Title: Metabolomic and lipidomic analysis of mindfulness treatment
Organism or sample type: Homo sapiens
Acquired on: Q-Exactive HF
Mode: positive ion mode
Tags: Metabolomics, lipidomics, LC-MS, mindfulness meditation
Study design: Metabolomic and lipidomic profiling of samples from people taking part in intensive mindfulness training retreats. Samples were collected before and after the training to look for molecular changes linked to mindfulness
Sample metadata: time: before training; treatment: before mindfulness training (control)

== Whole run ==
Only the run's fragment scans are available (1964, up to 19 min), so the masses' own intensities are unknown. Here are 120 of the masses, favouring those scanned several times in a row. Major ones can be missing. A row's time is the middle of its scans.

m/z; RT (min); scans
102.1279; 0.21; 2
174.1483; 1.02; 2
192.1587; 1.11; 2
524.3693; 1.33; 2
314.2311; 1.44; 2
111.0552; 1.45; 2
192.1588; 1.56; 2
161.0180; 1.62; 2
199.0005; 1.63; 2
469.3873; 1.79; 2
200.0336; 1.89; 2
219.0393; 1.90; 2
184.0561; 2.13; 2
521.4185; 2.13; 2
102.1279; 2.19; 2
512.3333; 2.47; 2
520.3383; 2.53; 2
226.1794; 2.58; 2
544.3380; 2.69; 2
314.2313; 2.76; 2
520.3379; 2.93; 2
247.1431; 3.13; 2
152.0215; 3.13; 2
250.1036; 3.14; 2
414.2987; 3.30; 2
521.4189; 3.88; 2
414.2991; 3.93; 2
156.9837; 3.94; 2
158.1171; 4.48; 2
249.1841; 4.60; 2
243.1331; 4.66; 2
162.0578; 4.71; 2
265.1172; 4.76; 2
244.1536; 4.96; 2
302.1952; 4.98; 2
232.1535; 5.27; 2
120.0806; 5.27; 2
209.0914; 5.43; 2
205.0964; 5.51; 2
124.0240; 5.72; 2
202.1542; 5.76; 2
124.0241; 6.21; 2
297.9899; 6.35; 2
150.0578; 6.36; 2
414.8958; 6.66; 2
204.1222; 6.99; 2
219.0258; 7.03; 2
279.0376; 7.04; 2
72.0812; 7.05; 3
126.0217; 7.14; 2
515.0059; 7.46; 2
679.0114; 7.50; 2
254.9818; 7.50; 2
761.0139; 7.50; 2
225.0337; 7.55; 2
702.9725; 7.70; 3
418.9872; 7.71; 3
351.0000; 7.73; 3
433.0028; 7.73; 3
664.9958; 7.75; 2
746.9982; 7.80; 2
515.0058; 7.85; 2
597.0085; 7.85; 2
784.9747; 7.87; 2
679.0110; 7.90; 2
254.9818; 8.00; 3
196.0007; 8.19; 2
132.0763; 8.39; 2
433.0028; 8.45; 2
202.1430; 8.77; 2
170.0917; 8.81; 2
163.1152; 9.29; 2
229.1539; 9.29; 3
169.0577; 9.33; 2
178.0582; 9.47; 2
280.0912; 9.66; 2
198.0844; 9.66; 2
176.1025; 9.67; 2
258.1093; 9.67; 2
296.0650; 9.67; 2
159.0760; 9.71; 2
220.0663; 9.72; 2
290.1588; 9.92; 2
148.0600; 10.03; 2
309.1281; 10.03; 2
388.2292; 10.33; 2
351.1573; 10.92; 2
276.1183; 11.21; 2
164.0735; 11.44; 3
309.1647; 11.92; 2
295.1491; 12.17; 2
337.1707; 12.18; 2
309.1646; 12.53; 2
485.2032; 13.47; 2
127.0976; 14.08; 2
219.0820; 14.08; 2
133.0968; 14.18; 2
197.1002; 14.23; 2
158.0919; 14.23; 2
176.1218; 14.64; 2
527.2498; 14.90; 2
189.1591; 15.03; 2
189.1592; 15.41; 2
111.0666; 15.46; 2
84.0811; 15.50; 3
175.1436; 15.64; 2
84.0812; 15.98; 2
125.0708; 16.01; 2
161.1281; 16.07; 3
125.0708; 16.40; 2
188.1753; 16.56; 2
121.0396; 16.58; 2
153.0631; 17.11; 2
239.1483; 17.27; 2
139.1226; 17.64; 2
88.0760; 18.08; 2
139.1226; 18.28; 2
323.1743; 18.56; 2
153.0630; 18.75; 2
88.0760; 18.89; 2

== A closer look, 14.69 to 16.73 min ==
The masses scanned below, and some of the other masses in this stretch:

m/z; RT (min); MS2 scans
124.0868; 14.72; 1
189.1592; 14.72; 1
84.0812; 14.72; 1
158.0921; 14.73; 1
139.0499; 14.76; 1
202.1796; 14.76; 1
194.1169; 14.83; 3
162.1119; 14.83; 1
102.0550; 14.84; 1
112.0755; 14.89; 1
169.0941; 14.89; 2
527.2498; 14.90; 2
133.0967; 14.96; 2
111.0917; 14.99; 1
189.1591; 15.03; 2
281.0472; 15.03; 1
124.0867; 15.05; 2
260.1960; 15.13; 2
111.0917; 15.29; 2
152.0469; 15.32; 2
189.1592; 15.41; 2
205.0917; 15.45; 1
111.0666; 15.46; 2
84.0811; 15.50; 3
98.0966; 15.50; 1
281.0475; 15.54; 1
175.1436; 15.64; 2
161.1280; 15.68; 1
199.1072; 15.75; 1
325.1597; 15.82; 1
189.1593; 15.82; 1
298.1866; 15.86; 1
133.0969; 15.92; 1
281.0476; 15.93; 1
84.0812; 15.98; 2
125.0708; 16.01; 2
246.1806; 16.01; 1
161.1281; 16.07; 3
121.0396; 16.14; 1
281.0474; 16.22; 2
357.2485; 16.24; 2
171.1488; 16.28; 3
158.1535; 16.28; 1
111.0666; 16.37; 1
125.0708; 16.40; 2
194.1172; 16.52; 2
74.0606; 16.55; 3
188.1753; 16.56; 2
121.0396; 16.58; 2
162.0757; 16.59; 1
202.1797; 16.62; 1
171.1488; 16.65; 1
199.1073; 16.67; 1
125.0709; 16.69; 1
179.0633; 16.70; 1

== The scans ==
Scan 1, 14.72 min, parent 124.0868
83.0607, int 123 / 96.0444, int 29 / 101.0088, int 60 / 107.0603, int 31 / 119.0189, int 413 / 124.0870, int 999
Ion formula probably C6H10N3+. Possibly formed in the source.

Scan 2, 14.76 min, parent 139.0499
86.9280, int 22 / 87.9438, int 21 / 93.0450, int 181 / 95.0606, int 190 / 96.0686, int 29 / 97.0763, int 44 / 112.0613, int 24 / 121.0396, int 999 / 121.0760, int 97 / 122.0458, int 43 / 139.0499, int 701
Tentatively Urocanic acid, O=C(O)C=Cc1cnc[nH]1 (C6H6N2O2, [M+H]+). Estimated probability 0.50. Class: Azoles.
Possible structures for C6H6N2O2 [M+H]+ (probability):
  Urocanic acid, O=C(O)C=Cc1cnc[nH]1 50%
  something else 50%
Annotated peaks:
  93.0450: C5H5N2+ (CH2O2 lost)
  95.0606: C5H7N2+ (CO2 lost)
  121.0396: C6H5N2O+ (H2O lost)
  139.0499: precursor

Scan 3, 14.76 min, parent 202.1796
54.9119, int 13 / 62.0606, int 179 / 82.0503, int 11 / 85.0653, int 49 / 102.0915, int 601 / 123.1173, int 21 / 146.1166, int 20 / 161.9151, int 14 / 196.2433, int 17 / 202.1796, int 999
[M+H]+ of C11H23NO2; a weak lead is 4-Hydroxy-1-(2-hydroxyethyl)-2,2,6,6-tetramethylpiperidine, CC1(C)CC(O)CC(C)(C)N1CCO or something close to it. Estimated probability 0.53. Class: Piperidines.
Possible structures for C11H23NO2 [M+H]+ (probability):
  4-Hydroxy-1-(2-hydroxyethyl)-2,2,6,6-tetramethylpiperidine, CC1(C)CC(O)CC(C)(C)N1CCO 39%
  1-(2-hydroxyethyl)-2,2,5,6-tetramethylpiperidin-4-ol, CC1C(O)CC(C)(C)N(CCO)C1C 4%
  1-(2-hydroxyethyl)-2,2,5,5-tetramethylpiperidin-4-ol, CC1(C)CN(CCO)C(C)(C)CC1O 4%
  something else 53%
Annotated peaks:
  62.0606: C2H8NO+
  85.0653: C5H9O+
  102.0915: C5H12NO+
  202.1796: precursor

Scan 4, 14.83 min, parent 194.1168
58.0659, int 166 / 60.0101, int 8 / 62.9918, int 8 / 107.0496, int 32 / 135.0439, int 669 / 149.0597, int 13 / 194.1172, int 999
Tentatively (4-carboxyphenyl)methyl-trimethylazanium, C[N+](C)(C)Cc1ccc(C(=O)O)cc1 (C11H16NO2, [M]+). Estimated probability 0.58.
Possible structures for C11H16NO2 [M]+ (probability):
  (4-carboxyphenyl)methyl-trimethylazanium, C[N+](C)(C)Cc1ccc(C(=O)O)cc1 58%
  (3-carboxyphenyl)methyl-trimethylazanium, C[N+](C)(C)Cc1cccc(C(=O)O)c1 6%
  something else 36%
Annotated peaks:
  58.0659: C3H8N+
  107.0496: C7H7O+ (C4H9NO lost)
  135.0439: C8H7O2+ (C3H9N lost)
  194.1172: precursor

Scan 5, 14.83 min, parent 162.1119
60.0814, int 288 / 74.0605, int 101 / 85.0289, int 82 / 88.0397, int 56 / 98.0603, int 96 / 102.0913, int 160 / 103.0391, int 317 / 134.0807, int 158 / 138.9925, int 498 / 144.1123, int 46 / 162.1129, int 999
Composition C7H16NO3+; not identified further. Estimated probability 1.00.
Annotated peaks:
  60.0814: C3H10N+
  74.0605: C3H8NO+ (C4H8O2 lost)
  85.0289: C4H5O2+
  88.0397: C3H6NO2+ (C4H10O lost)
  98.0603: C5H8NO+
  102.0913: C5H12NO+ (C2H4O2 lost)
  103.0391: C4H7O3+ (C3H9N lost)
  134.0807: C5H12NO3+ (C2H4 lost)
  162.1129: precursor

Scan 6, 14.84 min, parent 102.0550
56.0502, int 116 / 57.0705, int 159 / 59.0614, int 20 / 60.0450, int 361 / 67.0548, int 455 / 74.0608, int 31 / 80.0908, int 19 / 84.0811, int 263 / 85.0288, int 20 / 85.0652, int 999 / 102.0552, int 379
Composition C4H8NO2+; not identified further. Some main peaks are unassigned, so the spectrum may be mixed.

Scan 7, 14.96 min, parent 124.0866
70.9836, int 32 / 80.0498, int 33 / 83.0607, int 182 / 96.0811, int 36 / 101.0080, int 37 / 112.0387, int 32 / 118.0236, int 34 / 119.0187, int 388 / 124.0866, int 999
By mass alone: 96.0811 C6H10N+, 83.0607 C4H7N2+, 80.0498 C5H6N+.

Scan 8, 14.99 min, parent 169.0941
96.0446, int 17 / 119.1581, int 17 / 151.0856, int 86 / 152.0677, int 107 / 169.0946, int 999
Ion C6H14N2NaO2+, likely [M+Na]+ of C6H14N2O2; structure open. Estimated probability 0.86.
Annotated peaks:
  96.0446: C5H6NO+
  152.0677: C6H11NNaO2+ (NH3 lost)
  169.0946: precursor

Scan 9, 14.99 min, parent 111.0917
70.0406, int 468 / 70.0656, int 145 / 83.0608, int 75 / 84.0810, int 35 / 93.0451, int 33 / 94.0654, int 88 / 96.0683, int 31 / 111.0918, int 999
Ion formula probably C6H11N2+.

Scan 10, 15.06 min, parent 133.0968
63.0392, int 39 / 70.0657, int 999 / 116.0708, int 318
Ion C5H13N2O2+, likely [M+H]+ of C5H12N2O2; structure open. Estimated probability 0.88.
Possible structures for C5H12N2O2 [M+H]+ (probability):
  Ornithine, NCCCC(N)C(=O)O 32%
  something else 68%
Annotated peaks:
  70.0657: C4H8N+ (CH5NO2 lost)
  116.0708: C5H10NO2+ (NH3 lost)

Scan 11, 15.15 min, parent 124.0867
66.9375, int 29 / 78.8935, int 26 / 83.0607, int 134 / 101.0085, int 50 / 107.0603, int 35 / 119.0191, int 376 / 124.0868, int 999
By mass alone: 107.0603 C6H7N2+, 83.0607 C4H7N2+.

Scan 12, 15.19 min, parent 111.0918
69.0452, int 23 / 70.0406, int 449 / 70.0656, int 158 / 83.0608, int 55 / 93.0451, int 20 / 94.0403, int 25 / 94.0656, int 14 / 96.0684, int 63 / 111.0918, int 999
Ion formula probably C6H11N2+.

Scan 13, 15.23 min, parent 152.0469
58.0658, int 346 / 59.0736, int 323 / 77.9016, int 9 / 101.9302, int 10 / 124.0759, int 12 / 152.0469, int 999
By mass alone: 58.0658 C3H8N+. Candidate ion formulas, none certain: C4H11NO3P+ 0.11.

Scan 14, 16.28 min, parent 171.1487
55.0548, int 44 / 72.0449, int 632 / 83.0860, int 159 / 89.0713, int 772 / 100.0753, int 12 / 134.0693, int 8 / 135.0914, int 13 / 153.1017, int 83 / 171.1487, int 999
Ion C9H19N2O+, likely [M+H]+ of C9H18N2O; structure open. Estimated probability 0.90.
Possible structures for C9H18N2O [M+H]+ (probability):
  3-Cyclohexyl-1,1-dimethylurea, CN(C)C(=O)NC1CCCCC1 28%
  something else 72%
Annotated peaks:
  55.0548: C4H7+
  72.0449: C3H6NO+ (C6H13N lost)
  83.0860: C6H11+ (C3H8N2O lost)
  89.0713: C3H9N2O+ (C6H10 lost)
  171.1487: precursor

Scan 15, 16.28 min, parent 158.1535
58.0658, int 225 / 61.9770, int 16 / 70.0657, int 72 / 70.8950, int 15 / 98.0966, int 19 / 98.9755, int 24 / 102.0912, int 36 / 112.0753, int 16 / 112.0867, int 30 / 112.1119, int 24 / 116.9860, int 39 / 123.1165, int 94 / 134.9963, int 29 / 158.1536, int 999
Tentatively 2,2,6,6-Tetramethyl-4-piperidinol, CC1(C)CC(O)CC(C)(C)N1 (C9H19NO, [M+H]+). Estimated probability 0.69.
Possible structures for C9H19NO [M+H]+ (probability):
  2,2,6,6-Tetramethyl-4-piperidinol, CC1(C)CC(O)CC(C)(C)N1 69%
  something else 31%
Annotated peaks:
  58.0658: C3H8N+
  70.0657: C4H8N+ (C5H12O lost)
  98.0966: C6H12N+ (C3H8O lost)
  102.0912: C5H12NO+ (C4H8 lost)
  112.1119: C7H14N+ (C2H6O lost)
  123.1165: C9H15+ (H2O + NH3 lost)
  158.1536: precursor

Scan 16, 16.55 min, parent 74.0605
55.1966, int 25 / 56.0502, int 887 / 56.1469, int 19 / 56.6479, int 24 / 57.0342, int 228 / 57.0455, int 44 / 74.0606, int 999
Ion formula probably C3H8NO+. Estimated probability 0.83.
Possible structures for C3H7NO [M+H]+ (probability):
  2-aminoprop-2-en-1-ol, C=C(N)CO 9%
  N-Methylacetamide, CNC(C)=O 8%
  Propanamide, CCC(N)=O 7%
  Aminoacetone, CC(=O)CN 6%
  3-aminoprop-2-en-1-ol, NC=CCO 6%
  something else 64%
Annotated peaks:
  56.0502: C3H6N+ (H2O lost)
  57.0342: C3H5O+ (NH3 lost)
  74.0606: precursor

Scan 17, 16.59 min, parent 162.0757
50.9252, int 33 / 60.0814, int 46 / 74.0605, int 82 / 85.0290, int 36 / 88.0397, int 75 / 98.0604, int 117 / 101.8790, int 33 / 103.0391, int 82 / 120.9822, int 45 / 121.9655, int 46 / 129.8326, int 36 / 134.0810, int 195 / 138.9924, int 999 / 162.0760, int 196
Composition C6H12NO4+; not identified further. Some main peaks are unassigned, so the spectrum may be mixed.

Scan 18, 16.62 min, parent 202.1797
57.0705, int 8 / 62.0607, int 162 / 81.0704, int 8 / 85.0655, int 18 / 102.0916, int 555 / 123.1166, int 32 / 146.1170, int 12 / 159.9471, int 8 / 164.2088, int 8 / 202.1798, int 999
[M+H]+ of C11H23NO2; a weak lead is 4-Hydroxy-1-(2-hydroxyethyl)-2,2,6,6-tetramethylpiperidine, CC1(C)CC(O)CC(C)(C)N1CCO or something close to it. Estimated probability 0.53. Class: Piperidines.
Possible structures for C11H23NO2 [M+H]+ (probability):
  4-Hydroxy-1-(2-hydroxyethyl)-2,2,6,6-tetramethylpiperidine, CC1(C)CC(O)CC(C)(C)N1CCO 39%
  1-(2-hydroxyethyl)-2,2,5,6-tetramethylpiperidin-4-ol, CC1C(O)CC(C)(C)N(CCO)C1C 4%
  1-(2-hydroxyethyl)-2,2,5,5-tetramethylpiperidin-4-ol, CC1(C)CN(CCO)C(C)(C)CC1O 4%
  something else 53%
Annotated peaks:
  62.0607: C2H8NO+
  102.0916: C5H12NO+
  123.1166: C9H15+
  202.1798: precursor

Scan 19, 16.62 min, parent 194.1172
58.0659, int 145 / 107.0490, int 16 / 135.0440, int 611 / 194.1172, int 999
Tentatively (4-carboxyphenyl)methyl-trimethylazanium, C[N+](C)(C)Cc1ccc(C(=O)O)cc1 (C11H16NO2, [M]+). Estimated probability 0.58.
Possible structures for C11H16NO2 [M]+ (probability):
  (4-carboxyphenyl)methyl-trimethylazanium, C[N+](C)(C)Cc1ccc(C(=O)O)cc1 58%
  (3-carboxyphenyl)methyl-trimethylazanium, C[N+](C)(C)Cc1cccc(C(=O)O)c1 6%
  something else 36%
Annotated peaks:
  58.0659: C3H8N+
  135.0440: C8H7O2+ (C3H9N lost)
  194.1172: precursor

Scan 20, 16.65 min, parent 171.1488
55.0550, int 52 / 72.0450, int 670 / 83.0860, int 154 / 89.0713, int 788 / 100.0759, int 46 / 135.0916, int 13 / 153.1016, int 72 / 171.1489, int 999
Ion C9H19N2O+, likely [M+H]+ of C9H18N2O; structure open. Estimated probability 0.90.
Possible structures for C9H18N2O [M+H]+ (probability):
  3-Cyclohexyl-1,1-dimethylurea, CN(C)C(=O)NC1CCCCC1 28%
  something else 72%
Annotated peaks:
  55.0550: C4H7+
  72.0450: C3H6NO+ (C6H13N lost)
  83.0860: C6H11+ (C3H8N2O lost)
  89.0713: C3H9N2O+ (C6H10 lost)
  100.0759: C5H10NO+ (C4H9N lost)
  171.1489: precursor

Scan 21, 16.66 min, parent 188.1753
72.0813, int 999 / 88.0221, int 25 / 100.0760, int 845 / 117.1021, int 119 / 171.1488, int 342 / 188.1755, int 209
Likely N1-Acetylspermidine, CC(=O)NCCCNCCCCN (C9H21N3O, [M+H]+). Estimated probability 0.71. Class: Carboximidic acids and derivatives.
Possible structures for C9H21N3O [M+H]+ (probability):
  N1-Acetylspermidine, CC(=O)NCCCNCCCCN 71%
  something else 29%
Annotated peaks:
  72.0813: C4H10N+
  100.0760: C5H10NO+ (C4H12N2 lost)
  117.1021: C5H13N2O+ (C4H9N lost)
  171.1488: C9H19N2O+ (NH3 lost)
  188.1755: precursor

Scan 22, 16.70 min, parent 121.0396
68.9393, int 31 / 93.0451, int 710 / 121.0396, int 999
Composition C6H5N2O+; not identified further. A better scan would help confirm this. Estimated probability 0.93.
Possible structures for C6H4N2O [M+H]+ (probability):
  2-formylpyrrole-1-carbonitrile, N#Cn1cccc1C=O 4%
  pyrrolo[1,2-a]imidazol-5-one, O=C1C=Cc2nccn21 3%
  5-formyl-1H-pyrrole-2-carbonitrile, N#Cc1ccc(C=O)[nH]1 3%
  something else 90%
Annotated peaks:
  93.0451: C5H5N2+ (CO lost)
  121.0396: precursor

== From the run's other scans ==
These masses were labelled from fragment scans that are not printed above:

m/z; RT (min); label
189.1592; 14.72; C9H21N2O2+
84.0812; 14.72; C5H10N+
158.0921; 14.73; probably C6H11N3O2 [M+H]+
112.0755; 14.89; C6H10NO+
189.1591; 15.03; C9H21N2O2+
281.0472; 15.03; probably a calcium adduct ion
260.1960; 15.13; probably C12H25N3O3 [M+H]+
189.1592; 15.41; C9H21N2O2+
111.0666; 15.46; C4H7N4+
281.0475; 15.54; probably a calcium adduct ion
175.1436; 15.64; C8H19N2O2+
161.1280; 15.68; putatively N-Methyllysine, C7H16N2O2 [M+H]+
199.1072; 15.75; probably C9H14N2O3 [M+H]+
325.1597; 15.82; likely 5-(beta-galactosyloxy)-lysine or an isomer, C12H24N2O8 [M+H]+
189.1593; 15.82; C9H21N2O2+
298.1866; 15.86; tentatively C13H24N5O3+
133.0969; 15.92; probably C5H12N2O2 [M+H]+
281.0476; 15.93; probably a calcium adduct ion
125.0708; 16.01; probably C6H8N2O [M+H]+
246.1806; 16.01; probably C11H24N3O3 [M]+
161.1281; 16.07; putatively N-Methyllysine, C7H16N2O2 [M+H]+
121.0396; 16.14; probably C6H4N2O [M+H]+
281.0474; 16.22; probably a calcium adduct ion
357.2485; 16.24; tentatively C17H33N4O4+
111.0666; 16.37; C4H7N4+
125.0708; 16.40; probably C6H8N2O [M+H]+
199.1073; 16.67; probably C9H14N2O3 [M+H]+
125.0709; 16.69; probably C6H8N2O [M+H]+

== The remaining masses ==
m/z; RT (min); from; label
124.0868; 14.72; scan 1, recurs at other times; tentatively C6H10N3+ (perhaps background, or a peak's tail)
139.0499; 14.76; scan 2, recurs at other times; tentatively Urocanic acid, C6H6N2O2 [M+H]+ (perhaps background, or a peak's tail)
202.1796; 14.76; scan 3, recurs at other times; tentatively 4-Hydroxy-1-(2-hydroxyethyl)-2,2,6,6-tetramethylpiperidine or an isomer, C11H23NO2 [M+H]+, usually a lab contaminant (perhaps background, or a peak's tail)
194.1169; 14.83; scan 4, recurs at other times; tentatively (4-carboxyphenyl)methyl-trimethylazanium, C11H16NO2 [M]+, usually a lab contaminant (perhaps background, or a peak's tail)
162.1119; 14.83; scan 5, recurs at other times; C7H16NO3+ (perhaps background, or a peak's tail)
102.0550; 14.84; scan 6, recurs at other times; probably C4H8NO2+ (the spectrum may be mixed) (perhaps background, or a peak's tail)
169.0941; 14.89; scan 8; probably C6H14N2O2 [M+Na]+
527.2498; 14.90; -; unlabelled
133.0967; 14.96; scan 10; probably C5H12N2O2 [M+H]+
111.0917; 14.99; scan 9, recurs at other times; tentatively C6H11N2+ (perhaps background, or a peak's tail)
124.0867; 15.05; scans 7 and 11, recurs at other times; unlabelled (perhaps background, or a peak's tail)
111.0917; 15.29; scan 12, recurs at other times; tentatively C6H11N2+ (perhaps background, or a peak's tail)
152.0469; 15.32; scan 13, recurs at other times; unlabelled (perhaps background, or a peak's tail)
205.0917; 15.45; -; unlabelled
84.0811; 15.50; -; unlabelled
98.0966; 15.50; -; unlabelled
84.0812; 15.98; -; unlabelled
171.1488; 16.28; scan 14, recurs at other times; probably C9H18N2O [M+H]+ (perhaps background, or a peak's tail)
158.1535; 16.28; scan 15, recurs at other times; tentatively 2,2,6,6-Tetramethyl-4-piperidinol, C9H19NO [M+H]+, usually a lab contaminant (perhaps background, or a peak's tail)
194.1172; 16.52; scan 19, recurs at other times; tentatively (4-carboxyphenyl)methyl-trimethylazanium, C11H16NO2 [M]+, usually a lab contaminant (perhaps background, or a peak's tail)
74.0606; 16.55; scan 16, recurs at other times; tentatively C3H8NO+ (perhaps background, or a peak's tail)
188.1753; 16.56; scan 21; likely N1-Acetylspermidine, C9H21N3O [M+H]+
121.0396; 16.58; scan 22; probably C6H5N2O+
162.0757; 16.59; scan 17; probably C6H12NO4+ (the spectrum may be mixed)
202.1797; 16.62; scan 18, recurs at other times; tentatively 4-Hydroxy-1-(2-hydroxyethyl)-2,2,6,6-tetramethylpiperidine or an isomer, C11H23NO2 [M+H]+, usually a lab contaminant (perhaps background, or a peak's tail)
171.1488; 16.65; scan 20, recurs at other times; probably C9H18N2O [M+H]+ (perhaps background, or a peak's tail)
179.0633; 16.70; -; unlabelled